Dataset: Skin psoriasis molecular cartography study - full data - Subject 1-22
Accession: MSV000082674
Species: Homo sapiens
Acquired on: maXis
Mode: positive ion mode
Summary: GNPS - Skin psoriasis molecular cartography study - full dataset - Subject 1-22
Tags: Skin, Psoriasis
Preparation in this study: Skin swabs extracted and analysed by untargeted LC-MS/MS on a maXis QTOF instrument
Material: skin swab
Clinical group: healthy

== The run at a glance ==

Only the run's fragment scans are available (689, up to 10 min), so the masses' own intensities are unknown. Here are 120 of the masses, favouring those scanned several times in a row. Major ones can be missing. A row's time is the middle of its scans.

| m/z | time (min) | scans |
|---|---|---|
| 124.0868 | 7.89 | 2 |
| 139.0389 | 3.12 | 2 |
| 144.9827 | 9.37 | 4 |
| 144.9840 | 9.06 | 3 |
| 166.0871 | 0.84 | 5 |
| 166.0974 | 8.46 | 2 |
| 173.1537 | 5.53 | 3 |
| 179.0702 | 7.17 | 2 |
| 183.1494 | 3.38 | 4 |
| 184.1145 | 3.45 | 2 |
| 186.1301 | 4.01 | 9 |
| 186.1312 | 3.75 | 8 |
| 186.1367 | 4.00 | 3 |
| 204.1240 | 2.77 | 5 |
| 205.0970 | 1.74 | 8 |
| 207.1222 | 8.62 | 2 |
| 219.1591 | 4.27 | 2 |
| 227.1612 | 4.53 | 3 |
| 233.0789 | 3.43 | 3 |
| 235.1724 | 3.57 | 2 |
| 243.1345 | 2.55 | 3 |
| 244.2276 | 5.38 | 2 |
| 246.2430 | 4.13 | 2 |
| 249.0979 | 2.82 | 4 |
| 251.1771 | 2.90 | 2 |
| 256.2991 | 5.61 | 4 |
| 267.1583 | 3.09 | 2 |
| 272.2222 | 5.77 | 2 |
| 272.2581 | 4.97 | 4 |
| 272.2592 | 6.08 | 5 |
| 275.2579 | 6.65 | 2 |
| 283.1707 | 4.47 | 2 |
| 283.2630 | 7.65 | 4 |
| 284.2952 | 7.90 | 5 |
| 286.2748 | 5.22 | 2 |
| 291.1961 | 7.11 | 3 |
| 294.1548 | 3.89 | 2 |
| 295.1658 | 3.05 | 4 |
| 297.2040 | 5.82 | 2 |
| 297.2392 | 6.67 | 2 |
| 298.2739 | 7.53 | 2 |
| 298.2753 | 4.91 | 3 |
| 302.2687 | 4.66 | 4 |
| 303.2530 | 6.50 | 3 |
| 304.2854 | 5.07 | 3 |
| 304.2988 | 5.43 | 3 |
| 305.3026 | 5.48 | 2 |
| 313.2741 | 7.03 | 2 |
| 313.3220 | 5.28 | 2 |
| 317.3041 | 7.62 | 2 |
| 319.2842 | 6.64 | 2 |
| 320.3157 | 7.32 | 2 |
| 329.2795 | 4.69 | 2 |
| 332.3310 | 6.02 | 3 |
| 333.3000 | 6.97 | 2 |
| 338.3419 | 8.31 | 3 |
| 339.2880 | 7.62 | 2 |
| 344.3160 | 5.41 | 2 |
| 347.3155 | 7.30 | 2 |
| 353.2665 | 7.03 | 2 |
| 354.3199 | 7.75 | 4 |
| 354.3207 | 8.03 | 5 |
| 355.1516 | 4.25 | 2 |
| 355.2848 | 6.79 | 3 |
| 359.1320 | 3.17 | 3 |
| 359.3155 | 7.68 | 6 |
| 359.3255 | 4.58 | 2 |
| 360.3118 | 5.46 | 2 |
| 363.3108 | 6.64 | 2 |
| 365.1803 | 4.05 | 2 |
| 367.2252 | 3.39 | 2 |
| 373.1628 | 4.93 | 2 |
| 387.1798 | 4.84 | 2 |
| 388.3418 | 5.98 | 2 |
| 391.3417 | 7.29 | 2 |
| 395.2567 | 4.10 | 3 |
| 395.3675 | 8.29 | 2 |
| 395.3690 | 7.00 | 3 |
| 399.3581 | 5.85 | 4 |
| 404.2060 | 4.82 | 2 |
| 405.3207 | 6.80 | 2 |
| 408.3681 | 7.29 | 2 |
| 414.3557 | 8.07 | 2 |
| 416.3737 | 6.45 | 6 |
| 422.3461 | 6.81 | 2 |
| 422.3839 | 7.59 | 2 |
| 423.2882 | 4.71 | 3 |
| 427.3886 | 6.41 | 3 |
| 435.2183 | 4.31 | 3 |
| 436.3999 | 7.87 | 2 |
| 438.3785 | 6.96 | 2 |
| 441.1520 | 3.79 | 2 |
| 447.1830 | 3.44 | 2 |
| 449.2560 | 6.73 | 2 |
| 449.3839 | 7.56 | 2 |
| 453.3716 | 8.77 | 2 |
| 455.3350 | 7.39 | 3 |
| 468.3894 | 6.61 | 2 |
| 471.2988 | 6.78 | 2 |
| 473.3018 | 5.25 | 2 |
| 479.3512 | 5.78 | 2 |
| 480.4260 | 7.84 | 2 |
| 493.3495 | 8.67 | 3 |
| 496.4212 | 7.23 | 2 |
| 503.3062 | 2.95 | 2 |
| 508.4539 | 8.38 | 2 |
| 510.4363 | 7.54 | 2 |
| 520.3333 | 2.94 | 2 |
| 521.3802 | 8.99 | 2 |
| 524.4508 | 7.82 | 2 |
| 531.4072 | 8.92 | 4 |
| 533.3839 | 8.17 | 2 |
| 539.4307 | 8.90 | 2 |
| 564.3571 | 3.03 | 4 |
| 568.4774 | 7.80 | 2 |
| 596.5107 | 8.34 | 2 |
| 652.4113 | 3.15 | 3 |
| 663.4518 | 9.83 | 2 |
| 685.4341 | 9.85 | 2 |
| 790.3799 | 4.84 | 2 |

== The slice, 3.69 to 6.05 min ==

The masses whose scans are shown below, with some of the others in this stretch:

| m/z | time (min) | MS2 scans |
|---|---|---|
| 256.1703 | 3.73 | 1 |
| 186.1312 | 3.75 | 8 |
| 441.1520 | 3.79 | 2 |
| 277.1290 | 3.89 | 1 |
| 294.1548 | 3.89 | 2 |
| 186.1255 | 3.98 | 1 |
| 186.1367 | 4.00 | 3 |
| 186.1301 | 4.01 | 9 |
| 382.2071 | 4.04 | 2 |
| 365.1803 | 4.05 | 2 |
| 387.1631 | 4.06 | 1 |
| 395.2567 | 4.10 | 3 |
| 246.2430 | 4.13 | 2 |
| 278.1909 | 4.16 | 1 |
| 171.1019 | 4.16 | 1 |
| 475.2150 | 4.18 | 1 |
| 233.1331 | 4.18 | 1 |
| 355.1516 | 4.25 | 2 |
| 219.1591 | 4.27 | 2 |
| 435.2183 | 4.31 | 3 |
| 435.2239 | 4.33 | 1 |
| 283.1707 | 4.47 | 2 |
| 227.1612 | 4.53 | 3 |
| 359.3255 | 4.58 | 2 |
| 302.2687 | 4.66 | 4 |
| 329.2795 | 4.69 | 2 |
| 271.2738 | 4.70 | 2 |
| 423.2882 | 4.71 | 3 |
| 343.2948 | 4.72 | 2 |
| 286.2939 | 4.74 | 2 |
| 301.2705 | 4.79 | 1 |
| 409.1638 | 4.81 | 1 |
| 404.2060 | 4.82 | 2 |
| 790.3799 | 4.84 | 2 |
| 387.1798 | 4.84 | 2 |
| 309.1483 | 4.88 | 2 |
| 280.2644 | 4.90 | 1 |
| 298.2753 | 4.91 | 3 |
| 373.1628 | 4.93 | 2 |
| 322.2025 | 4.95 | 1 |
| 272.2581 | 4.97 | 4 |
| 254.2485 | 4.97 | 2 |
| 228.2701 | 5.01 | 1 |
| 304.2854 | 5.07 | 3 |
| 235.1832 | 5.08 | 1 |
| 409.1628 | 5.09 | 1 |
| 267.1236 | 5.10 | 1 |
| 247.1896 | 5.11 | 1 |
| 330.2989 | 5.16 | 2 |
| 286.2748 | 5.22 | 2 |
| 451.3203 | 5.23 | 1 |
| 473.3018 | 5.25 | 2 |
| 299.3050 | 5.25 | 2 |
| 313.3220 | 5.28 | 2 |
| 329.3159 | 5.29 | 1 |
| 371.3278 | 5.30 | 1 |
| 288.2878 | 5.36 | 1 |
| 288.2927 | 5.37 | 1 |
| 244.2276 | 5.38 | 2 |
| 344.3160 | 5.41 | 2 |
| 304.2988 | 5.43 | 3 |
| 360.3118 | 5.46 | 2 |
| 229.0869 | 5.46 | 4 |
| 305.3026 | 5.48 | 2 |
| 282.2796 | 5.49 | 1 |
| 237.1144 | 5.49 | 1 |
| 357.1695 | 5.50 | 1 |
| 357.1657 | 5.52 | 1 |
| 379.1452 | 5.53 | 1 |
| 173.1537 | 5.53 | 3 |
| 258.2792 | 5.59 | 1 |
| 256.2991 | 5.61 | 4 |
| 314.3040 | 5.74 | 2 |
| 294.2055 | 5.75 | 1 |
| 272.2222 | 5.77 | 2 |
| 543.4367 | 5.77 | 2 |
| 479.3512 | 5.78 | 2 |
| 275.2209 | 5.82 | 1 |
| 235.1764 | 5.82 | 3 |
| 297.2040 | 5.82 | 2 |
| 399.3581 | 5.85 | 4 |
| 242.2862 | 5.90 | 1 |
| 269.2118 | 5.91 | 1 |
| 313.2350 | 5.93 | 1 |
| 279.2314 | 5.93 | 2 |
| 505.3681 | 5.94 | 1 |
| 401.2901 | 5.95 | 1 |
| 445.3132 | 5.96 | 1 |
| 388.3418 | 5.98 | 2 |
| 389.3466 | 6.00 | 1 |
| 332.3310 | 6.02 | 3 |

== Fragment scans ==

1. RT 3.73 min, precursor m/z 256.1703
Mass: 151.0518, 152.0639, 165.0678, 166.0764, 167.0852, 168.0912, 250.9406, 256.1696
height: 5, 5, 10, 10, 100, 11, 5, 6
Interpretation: Ion formula C17H22NO+; adduct and structure open.

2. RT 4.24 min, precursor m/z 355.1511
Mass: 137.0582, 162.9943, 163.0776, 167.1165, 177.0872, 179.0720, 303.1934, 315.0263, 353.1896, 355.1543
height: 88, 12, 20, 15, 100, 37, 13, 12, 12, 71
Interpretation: Ion formula probably C21H23O5+. A better scan would help confirm this. Some main peaks are unassigned, so the spectrum may be mixed.

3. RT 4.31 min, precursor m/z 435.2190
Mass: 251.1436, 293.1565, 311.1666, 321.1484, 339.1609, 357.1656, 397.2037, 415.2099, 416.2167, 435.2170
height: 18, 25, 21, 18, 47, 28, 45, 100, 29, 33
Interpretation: Formula C24H31FO6, ion [M+H]+. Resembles Triamcinolone acetonide (CC1(C)OC2CC3C4CCC5=CC(=O)C=CC5(C)C4(F)C(O)CC3(C)C2(C(=O)CO)O1) but not peak for peak; possibly an isomer. The spectrum does not separate it from CC1(C)OC2CC3C4CC=C5CC(=O)C=CC5(C)C4(F)C(O)CC3(C)C2(C(=O)CO)O1. Compound class: Lipids and lipid-like molecules > Steroids and steroid derivatives.

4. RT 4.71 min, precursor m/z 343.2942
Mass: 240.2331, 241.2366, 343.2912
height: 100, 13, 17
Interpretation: Ion formula C19H39N2O3+; adduct and structure open. Class: Carboxylic acids and derivatives.

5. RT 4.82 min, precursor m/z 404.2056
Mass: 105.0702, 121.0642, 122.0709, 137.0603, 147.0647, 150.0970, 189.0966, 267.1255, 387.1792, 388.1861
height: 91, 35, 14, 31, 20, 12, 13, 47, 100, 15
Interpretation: Assigned ions: 387.1792 C22H27O6+, 147.0647 C6H11O4+, 137.0603 C8H9O2+, 121.0642 C8H9O+, 105.0702 C8H9+. Ion formula C22H30NO6+; adduct and structure open.

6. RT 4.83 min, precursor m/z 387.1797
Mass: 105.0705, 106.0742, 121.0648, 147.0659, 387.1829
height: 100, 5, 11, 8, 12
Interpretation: C22H27O6+; most likely C22H26O6 as [M+H]+. No structure assigned.
Ranked candidates for C22H26O6 [M+H]+:
- 51% Cc1ccc(C2OC3COC(c4ccc(C)cc4)OC3C(C(O)CO)O2)cc1
- 5% Cc1ccc(C2OCC(C3OC(c4ccc(C)cc4)OC3C(O)CO)O2)cc1
- 4% Cc1ccc(C2OCC(C(O)C(O)C3COC(c4ccc(C)cc4)O3)O2)cc1
- 40% other

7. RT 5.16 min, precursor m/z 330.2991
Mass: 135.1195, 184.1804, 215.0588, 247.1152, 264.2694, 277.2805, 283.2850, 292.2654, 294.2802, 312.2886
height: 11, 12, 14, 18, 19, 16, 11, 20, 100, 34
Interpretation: Assigned ions: 312.2886 C19H38NO2+, 294.2802 C19H36NO+. Ion formula C19H40NO3+; adduct and structure open.
Ranked candidates for C19H39NO3 [M+H]+:
- 6% Penaresidin B, CC(C)CC(O)CCCCCCCCCCC1NC(CO)C1O
- 5% Penaresidin A, CCC(C)C(O)CCCCCCCCCCC1NC(CO)C1O
- 5% 3,4-dihydroxy-N-pentadecylbutanamide, CCCCCCCCCCCCCCCNC(=O)CC(O)CO
- 84% other

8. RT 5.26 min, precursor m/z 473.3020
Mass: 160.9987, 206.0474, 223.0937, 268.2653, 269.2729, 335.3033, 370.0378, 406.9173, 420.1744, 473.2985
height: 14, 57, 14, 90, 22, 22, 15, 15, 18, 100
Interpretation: C22H46N2NaO5S+; most likely C22H46N2O5S as [M+Na]+. No structure assigned. Another ion of the same compound would help confirm this.

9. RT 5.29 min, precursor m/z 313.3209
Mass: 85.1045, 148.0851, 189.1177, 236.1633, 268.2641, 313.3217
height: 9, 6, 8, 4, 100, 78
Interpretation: Mass differences fit C2H7N to 268.2641. C19H41N2O+; most likely C19H40N2O as [M+H]+. No structure assigned. A better scan would help confirm this.
Ranked candidates for C19H40N2O [M+H]+:
- 34% N-[3-(dimethylamino)propyl]tetradecanamide, CCCCCCCCCCCCCC(=O)NCCCN(C)C
- 8% N-[2-(dimethylamino)ethyl]pentadecanamide, CCCCCCCCCCCCCCC(=O)NCCN(C)C
- 3% N-[3-(dimethylamino)propyl]-2-hexyloctanamide, CCCCCCC(CCCCCC)C(=O)NCCCN(C)C
- 3% N-[2-(dimethylamino)ethyl]-N-methyltetradecanamide, CCCCCCCCCCCCCC(=O)N(C)CCN(C)C
- 52% other

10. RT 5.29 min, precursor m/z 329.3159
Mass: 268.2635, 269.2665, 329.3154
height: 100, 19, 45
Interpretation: [M+H]+ of C19H40N2O2; probably N,N-dimethyl-3-(tetradecanoylamino)propan-1-amine oxide, CCCCCCCCCCCCCC(=O)NCCC[N+](C)(C)[O-] or a near isomer.

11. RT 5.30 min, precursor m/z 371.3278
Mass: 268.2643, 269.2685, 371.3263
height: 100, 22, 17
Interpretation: Ion formula probably C21H43N2O3+.

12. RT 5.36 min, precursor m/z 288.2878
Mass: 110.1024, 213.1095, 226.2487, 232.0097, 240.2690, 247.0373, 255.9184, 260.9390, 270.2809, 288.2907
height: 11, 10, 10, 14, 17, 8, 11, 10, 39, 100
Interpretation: Ion formula C17H38NO2+; adduct and structure open. A better scan would help confirm this.

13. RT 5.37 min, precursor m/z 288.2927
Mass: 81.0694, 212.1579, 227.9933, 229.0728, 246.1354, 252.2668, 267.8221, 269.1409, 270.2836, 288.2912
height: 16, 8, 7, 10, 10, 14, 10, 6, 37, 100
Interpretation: Mass differences fit H2O to 270.2836. Low-mass fragments fit 81.0694 C6H9+.

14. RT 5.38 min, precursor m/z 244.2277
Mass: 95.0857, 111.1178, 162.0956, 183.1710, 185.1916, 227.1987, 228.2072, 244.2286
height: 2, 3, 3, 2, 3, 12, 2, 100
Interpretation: Peaks explained: 227.1987 C14H27O2+, 111.1178 C8H15+, 95.0857 C7H11+. Ion formula C14H30NO2+; adduct and structure open.

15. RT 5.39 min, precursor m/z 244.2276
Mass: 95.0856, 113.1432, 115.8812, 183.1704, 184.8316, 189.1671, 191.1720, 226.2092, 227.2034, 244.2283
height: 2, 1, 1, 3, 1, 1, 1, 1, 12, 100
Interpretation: Ion formula C14H30NO2+; adduct and structure open. A better scan would help confirm this.

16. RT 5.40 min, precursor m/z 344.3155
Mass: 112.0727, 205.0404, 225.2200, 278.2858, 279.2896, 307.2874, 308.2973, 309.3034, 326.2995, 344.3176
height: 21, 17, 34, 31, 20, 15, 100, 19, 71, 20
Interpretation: Fragments: 278.2858 C19H36N+, 225.2200 C15H29O+. Ion formula C20H42NO3+; adduct and structure open.

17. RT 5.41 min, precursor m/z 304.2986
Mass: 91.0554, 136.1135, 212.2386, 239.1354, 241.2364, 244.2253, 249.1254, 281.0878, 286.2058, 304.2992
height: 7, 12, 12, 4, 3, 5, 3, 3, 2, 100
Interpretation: Peaks explained: 212.2386 C14H30N+, 91.0554 C7H7+. Ion formula C21H38N+; adduct and structure open.

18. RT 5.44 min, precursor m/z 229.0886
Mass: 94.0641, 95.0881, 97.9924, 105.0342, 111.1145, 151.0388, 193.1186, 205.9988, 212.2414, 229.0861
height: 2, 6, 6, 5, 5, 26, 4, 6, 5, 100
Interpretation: Ranked ion formulas (unconfirmed): C11H17O3S+, score 0.09.

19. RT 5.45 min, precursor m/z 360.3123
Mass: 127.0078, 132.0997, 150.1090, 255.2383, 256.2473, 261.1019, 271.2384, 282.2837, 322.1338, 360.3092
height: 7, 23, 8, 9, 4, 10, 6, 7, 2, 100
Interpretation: Ion formula C20H42NO4+; adduct and structure open. A better scan would help confirm this.

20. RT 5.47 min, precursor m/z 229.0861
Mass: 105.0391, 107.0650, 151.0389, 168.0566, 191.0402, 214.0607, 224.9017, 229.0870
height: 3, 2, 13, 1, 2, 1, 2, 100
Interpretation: C14H13O3+; most likely C14H12O3 as [M+H]+. No structure assigned.
Ranked candidates for C14H12O3 [M+H]+:
- 31% oxybenzone, COc1ccc(C(=O)c2ccccc2)c(O)c1
- 69% other

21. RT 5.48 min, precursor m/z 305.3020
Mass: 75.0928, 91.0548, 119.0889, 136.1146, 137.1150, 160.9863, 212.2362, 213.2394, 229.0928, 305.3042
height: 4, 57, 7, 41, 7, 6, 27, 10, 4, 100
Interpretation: Ion formula probably C21H38N+. What was isolated is the M+1 isotope of that ion.

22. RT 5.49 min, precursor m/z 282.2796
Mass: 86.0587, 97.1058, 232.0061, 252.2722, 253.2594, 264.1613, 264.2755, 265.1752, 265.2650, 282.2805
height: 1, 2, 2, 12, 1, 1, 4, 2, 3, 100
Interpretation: C18H36NO+; most likely C18H35NO as [M+H]+. No structure assigned.

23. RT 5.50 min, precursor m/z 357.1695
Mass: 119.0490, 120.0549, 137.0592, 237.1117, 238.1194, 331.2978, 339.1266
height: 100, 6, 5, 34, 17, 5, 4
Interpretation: Assigned ions: 237.1117 C13H17O4+, 137.0592 C8H9O2+, 119.0490 C8H7O+. C21H25O5+; most likely C21H24O5 as [M+H]+. No structure assigned.

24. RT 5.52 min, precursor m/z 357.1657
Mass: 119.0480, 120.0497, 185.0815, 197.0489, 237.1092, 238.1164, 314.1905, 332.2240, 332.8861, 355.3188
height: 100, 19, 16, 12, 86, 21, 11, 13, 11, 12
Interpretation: Ranked ion formulas (unconfirmed): C16H25N2O7+, score 0.10.

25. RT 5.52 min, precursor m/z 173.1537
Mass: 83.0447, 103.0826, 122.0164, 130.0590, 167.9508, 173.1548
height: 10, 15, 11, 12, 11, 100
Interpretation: Ion formula probably C10H21O2+.

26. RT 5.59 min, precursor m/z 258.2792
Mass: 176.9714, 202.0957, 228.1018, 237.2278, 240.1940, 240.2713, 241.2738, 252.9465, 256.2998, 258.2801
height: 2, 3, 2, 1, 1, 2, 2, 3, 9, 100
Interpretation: Ion formula probably C16H36NO+. A better scan would help confirm this.

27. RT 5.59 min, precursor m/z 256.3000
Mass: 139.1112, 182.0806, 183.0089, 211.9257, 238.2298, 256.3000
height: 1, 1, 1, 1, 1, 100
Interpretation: Ion formula probably C17H38N+.

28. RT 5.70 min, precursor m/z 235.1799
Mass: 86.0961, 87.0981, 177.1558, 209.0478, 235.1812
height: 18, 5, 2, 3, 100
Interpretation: C14H23N2O+; most likely C14H22N2O as [M+H]+. No structure assigned.

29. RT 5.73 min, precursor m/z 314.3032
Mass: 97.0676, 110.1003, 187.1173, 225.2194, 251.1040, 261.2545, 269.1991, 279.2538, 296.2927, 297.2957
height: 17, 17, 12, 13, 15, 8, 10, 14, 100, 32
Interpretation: Mass differences fit H2O to 296.2927. Ion formula probably C19H40NO2+.

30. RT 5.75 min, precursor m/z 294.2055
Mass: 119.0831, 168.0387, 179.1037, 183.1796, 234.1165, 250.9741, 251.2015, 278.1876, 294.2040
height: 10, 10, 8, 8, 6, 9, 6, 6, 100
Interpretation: Ion formula probably C17H28NO3+. A better scan would help confirm this.

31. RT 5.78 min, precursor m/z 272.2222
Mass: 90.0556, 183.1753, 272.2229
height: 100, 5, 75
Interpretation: Assigned ions: 183.1753 C12H23O+, 90.0556 C3H8NO2+. [M+H]+ of C15H29NO3; probably 2-(dodecanoylamino)propanoic acid, CCCCCCCCCCCC(=O)NC(C)C(=O)O or a near isomer. Class: Carboxylic acids and derivatives.
Ranked candidates for C15H29NO3 [M+H]+:
- 40% 2-(dodecanoylamino)propanoic acid, CCCCCCCCCCCC(=O)NC(C)C(=O)O
- 17% N-Dodecanoyl-N-methylglycine, CCCCCCCCCCCC(=O)N(C)CC(=O)O
- 43% other

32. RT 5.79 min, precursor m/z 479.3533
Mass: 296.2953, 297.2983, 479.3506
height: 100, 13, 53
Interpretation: Tentatively CCCCCCCCCCCCCCCC(=O)NCCC[N+](C)(C)CC(O)CS(=O)(=O)[O-] or a related isomer (C24H50N2O5S, [M+H]+). A better scan would help confirm this.

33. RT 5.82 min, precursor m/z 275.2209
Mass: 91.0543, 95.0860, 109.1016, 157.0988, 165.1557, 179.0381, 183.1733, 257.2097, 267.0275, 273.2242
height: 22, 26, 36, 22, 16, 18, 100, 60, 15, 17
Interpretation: Mass differences fit H2O to 257.2097. Tentatively the lipid MG 12:0 (C15H30O4, [M+H]+).

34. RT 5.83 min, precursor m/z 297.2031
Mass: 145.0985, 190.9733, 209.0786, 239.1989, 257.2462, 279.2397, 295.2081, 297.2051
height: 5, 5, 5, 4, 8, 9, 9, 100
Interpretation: Appears at about the same time as scan 33, and together they fit one molecule, C15H30O4, as [M+H]+ there and [M+Na]+ here. The ion is then C15H30NaO4+.

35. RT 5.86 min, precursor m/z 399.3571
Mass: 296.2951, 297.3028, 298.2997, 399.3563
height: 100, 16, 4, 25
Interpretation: [M+H]+ of C23H46N2O3; probably pendecamaine, CCCCCCCCCCCCCCCC(=O)NCCC[N+](C)(C)CC(=O)[O-] or a near isomer. Class: Carboxylic acids and derivatives.

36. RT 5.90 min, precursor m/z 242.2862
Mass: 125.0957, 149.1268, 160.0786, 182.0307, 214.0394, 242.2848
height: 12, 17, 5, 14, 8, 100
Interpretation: Ion formula probably C16H36N+. A better scan would help confirm this.

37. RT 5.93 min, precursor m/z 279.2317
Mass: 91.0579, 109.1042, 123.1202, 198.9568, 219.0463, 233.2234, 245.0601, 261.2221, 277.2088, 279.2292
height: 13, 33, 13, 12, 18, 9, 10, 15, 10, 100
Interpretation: Mass differences fit H2O to 261.2221. Ion formula C18H31O2+; adduct and structure open.

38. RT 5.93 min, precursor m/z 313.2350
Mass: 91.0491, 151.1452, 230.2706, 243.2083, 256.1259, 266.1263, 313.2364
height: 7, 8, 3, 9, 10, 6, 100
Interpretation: Ion formula probably C18H33O4+. A better scan would help confirm this.

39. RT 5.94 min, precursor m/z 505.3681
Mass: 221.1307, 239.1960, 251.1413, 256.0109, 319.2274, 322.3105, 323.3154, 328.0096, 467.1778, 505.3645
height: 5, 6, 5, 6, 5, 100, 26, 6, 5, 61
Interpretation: Ion formula C26H53N2O5S+; adduct and structure open.
Ranked candidates for C26H52N2O5S [M+H]+:
- 46% CCCCCCCCC=CCCCCCCCC(=O)NCCC[N+](C)(C)CC(O)CS(=O)(=O)[O-]
- 54% other

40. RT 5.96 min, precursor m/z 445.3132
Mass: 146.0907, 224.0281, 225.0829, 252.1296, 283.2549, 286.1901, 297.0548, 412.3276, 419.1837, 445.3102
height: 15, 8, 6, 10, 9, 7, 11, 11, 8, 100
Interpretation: Ion formula C22H46NaO7+; adduct and structure open. Another ion of the same compound would help confirm this.

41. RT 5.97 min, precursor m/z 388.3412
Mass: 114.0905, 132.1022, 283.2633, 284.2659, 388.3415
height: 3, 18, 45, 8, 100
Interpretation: Assigned ions: 283.2633 C18H35O2+, 132.1022 C6H14NO2+, 114.0905 C6H12NO+. [M+H]+ of C22H45NO4; probably 2-[bis(2-hydroxyethyl)amino]ethyl hexadecanoate, CCCCCCCCCCCCCCCC(=O)OCCN(CCO)CCO or a near isomer.

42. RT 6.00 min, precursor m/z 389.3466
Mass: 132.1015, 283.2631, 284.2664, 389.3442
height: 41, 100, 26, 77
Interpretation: Ion formula probably C22H46NO4+. What was isolated is the M+1 isotope of that ion.

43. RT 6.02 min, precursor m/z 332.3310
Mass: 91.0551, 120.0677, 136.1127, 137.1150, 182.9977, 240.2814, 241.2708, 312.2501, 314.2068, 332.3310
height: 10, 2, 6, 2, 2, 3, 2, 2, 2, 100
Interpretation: Ion formula C23H42N+; adduct and structure open.
Ranked candidates:
- 8% N-benzylhexadecan-1-amine, CCCCCCCCCCCCCCCCNCc1ccccc1 as [M+H]+
- 7% N-benzyl-14-methylpentadecan-1-amine, CC(C)CCCCCCCCCCCCCNCc1ccccc1 as [M+H]+
- 7% Benzyl-dimethyl-tetradecylammonium, CCCCCCCCCCCCCC[N+](C)(C)Cc1ccccc1 as [M]+
- 6% N-(3-phenylpropyl)tetradecan-1-amine, CCCCCCCCCCCCCCNCCCc1ccccc1 as [M+H]+
- 5% 17-phenylheptadecan-1-amine, NCCCCCCCCCCCCCCCCCc1ccccc1 as [M+H]+
- 67% other

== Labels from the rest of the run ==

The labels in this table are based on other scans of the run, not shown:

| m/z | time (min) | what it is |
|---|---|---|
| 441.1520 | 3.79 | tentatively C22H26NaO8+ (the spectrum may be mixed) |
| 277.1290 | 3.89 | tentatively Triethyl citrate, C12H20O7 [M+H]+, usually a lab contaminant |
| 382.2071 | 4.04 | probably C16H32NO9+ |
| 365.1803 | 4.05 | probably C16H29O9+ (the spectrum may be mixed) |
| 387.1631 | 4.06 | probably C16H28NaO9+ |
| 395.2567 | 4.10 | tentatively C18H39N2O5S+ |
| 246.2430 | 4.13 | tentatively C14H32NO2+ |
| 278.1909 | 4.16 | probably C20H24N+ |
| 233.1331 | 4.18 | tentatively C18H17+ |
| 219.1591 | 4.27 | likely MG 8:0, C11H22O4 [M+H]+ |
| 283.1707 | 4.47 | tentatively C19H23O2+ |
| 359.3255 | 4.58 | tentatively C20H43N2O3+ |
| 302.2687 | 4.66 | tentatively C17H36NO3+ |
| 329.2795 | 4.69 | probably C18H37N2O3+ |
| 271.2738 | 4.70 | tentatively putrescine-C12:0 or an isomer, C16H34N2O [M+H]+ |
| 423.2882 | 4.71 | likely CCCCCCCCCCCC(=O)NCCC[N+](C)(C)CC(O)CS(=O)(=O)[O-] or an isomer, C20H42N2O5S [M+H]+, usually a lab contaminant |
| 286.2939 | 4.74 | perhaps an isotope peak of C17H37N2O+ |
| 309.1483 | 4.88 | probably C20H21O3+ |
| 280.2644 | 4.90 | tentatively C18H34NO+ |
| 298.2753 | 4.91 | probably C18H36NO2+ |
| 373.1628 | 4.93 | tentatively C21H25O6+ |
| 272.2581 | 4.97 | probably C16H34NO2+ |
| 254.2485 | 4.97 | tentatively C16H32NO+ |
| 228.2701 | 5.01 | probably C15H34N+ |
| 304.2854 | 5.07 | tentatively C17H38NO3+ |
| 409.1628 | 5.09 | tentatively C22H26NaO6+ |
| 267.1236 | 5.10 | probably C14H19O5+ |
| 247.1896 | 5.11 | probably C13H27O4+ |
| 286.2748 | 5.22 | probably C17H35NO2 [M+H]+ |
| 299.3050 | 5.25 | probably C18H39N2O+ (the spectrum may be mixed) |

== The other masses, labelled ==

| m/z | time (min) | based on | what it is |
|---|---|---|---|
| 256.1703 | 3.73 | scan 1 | C17H22NO+ |
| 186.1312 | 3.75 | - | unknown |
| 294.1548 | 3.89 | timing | probably [M+NH4]+ of the molecule that gives 277.1290 (tentatively Triethyl citrate), usually a lab contaminant |
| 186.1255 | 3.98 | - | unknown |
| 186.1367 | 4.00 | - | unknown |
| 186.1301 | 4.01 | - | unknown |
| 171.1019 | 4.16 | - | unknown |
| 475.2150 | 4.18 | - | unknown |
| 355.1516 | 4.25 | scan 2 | tentatively C21H23O5+ (the spectrum may be mixed) |
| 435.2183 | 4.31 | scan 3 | tentatively Triamcinolone acetonide or an isomer, C24H31FO6 [M+H]+ |
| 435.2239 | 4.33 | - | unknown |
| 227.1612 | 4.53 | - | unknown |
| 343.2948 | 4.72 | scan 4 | C19H39N2O3+ |
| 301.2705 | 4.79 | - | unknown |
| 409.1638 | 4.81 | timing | probably [M+Na]+ of the molecule that gives 387.1798 (C22H26O6) |
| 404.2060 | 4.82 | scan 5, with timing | probably [M+NH4]+ of the molecule that gives 387.1798 (C22H26O6) |
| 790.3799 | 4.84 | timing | probably [2M+NH4]+ of the molecule that gives 387.1798 (C22H26O6) |
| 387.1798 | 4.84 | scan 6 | probably C22H26O6 [M+H]+ |
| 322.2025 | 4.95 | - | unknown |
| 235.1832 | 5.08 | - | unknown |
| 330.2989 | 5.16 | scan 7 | C19H40NO3+ |
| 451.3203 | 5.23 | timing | probably [M+H]+ of the molecule that gives 473.3018 (C22H46N2O5S) |
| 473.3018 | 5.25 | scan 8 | probably C22H46N2O5S [M+Na]+ |
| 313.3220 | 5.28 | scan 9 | probably C19H40N2O [M+H]+ |
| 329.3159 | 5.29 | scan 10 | likely N,N-dimethyl-3-(tetradecanoylamino)propan-1-amine oxide or an isomer, C19H40N2O2 [M+H]+, usually a lab contaminant |
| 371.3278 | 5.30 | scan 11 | tentatively C21H43N2O3+ |
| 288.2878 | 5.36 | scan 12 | probably C17H38NO2+ |
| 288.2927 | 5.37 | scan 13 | unknown |
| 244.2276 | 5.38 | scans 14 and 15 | C14H30NO2+ |
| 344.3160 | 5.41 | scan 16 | probably C20H42NO3+ |
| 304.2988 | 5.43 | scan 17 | probably C21H38N+ |
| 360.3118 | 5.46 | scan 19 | probably C20H42NO4+ |
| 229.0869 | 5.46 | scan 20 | probably C14H12O3 [M+H]+ |
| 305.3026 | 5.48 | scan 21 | perhaps an isotope peak of C21H38N+ |
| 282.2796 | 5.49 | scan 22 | probably C18H35NO [M+H]+ |
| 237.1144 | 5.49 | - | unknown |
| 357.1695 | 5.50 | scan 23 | probably C21H24O5 [M+H]+ |
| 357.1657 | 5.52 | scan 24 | unknown |
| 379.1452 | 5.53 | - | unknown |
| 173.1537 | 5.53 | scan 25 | tentatively C10H21O2+ |
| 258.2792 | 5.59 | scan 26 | tentatively C16H36NO+ |
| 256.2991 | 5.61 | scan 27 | tentatively C17H38N+ |
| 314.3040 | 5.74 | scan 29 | tentatively C19H40NO2+ |
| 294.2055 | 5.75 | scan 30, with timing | tentatively C17H28NO3+, though it may just be [M+Na]+ of the molecule that gives 272.2222 (likely 2-(dodecanoylamino)propanoic acid or an isomer) |
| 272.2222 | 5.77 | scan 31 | likely 2-(dodecanoylamino)propanoic acid or an isomer, C15H29NO3 [M+H]+ |
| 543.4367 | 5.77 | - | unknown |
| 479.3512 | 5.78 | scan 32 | tentatively CCCCCCCCCCCCCCCC(=O)NCCC[N+](C)(C)CC(O)CS(=O)(=O)[O-] or an isomer, C24H50N2O5S [M+H]+, usually a lab contaminant |
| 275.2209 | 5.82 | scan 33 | tentatively MG 12:0, C15H30O4 [M+H]+ |
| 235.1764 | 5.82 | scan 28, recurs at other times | probably C14H22N2O [M+H]+ (perhaps background, or a peak's tail) |
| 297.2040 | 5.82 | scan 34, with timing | probably [M+Na]+ of the molecule that gives 275.2209 (tentatively MG 12:0) |
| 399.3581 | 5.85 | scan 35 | likely pendecamaine or an isomer, C23H46N2O3 [M+H]+, usually a lab contaminant |
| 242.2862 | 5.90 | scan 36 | tentatively C16H36N+ |
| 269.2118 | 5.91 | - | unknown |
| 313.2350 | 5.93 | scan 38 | tentatively C18H33O4+ |
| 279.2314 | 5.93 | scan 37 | probably C18H31O2+ |
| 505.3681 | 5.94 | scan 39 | C26H53N2O5S+ |
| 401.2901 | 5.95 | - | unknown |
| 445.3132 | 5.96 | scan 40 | probably C22H46NaO7+ |
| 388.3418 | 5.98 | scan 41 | likely 2-[bis(2-hydroxyethyl)amino]ethyl hexadecanoate or an isomer, C22H45NO4 [M+H]+, usually a lab contaminant |
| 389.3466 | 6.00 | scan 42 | perhaps an isotope peak of C22H46NO4+ |
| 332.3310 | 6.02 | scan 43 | C23H42N+ |

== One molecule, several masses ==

- At 3.89 min, 2 masses probably come from one molecule, tentatively Triethyl citrate (C12H20O7), usually a lab contaminant: 277.1290 [M+H]+ and 294.1548 [M+NH4]+.
- At 4.84 min, 4 masses probably come from one molecule, C22H26O6: 387.1798 [M+H]+, 409.1638 [M+Na]+, 404.2060 [M+NH4]+ and 790.3799 [2M+NH4]+.
- At 5.25 min, 2 masses probably come from one molecule, C22H46N2O5S: 473.3018 [M+Na]+ and 451.3203 [M+H]+.
- At 5.82 min, 2 masses probably come from one molecule, tentatively MG 12:0 (C15H30O4): 275.2209 [M+H]+ and 297.2040 [M+Na]+.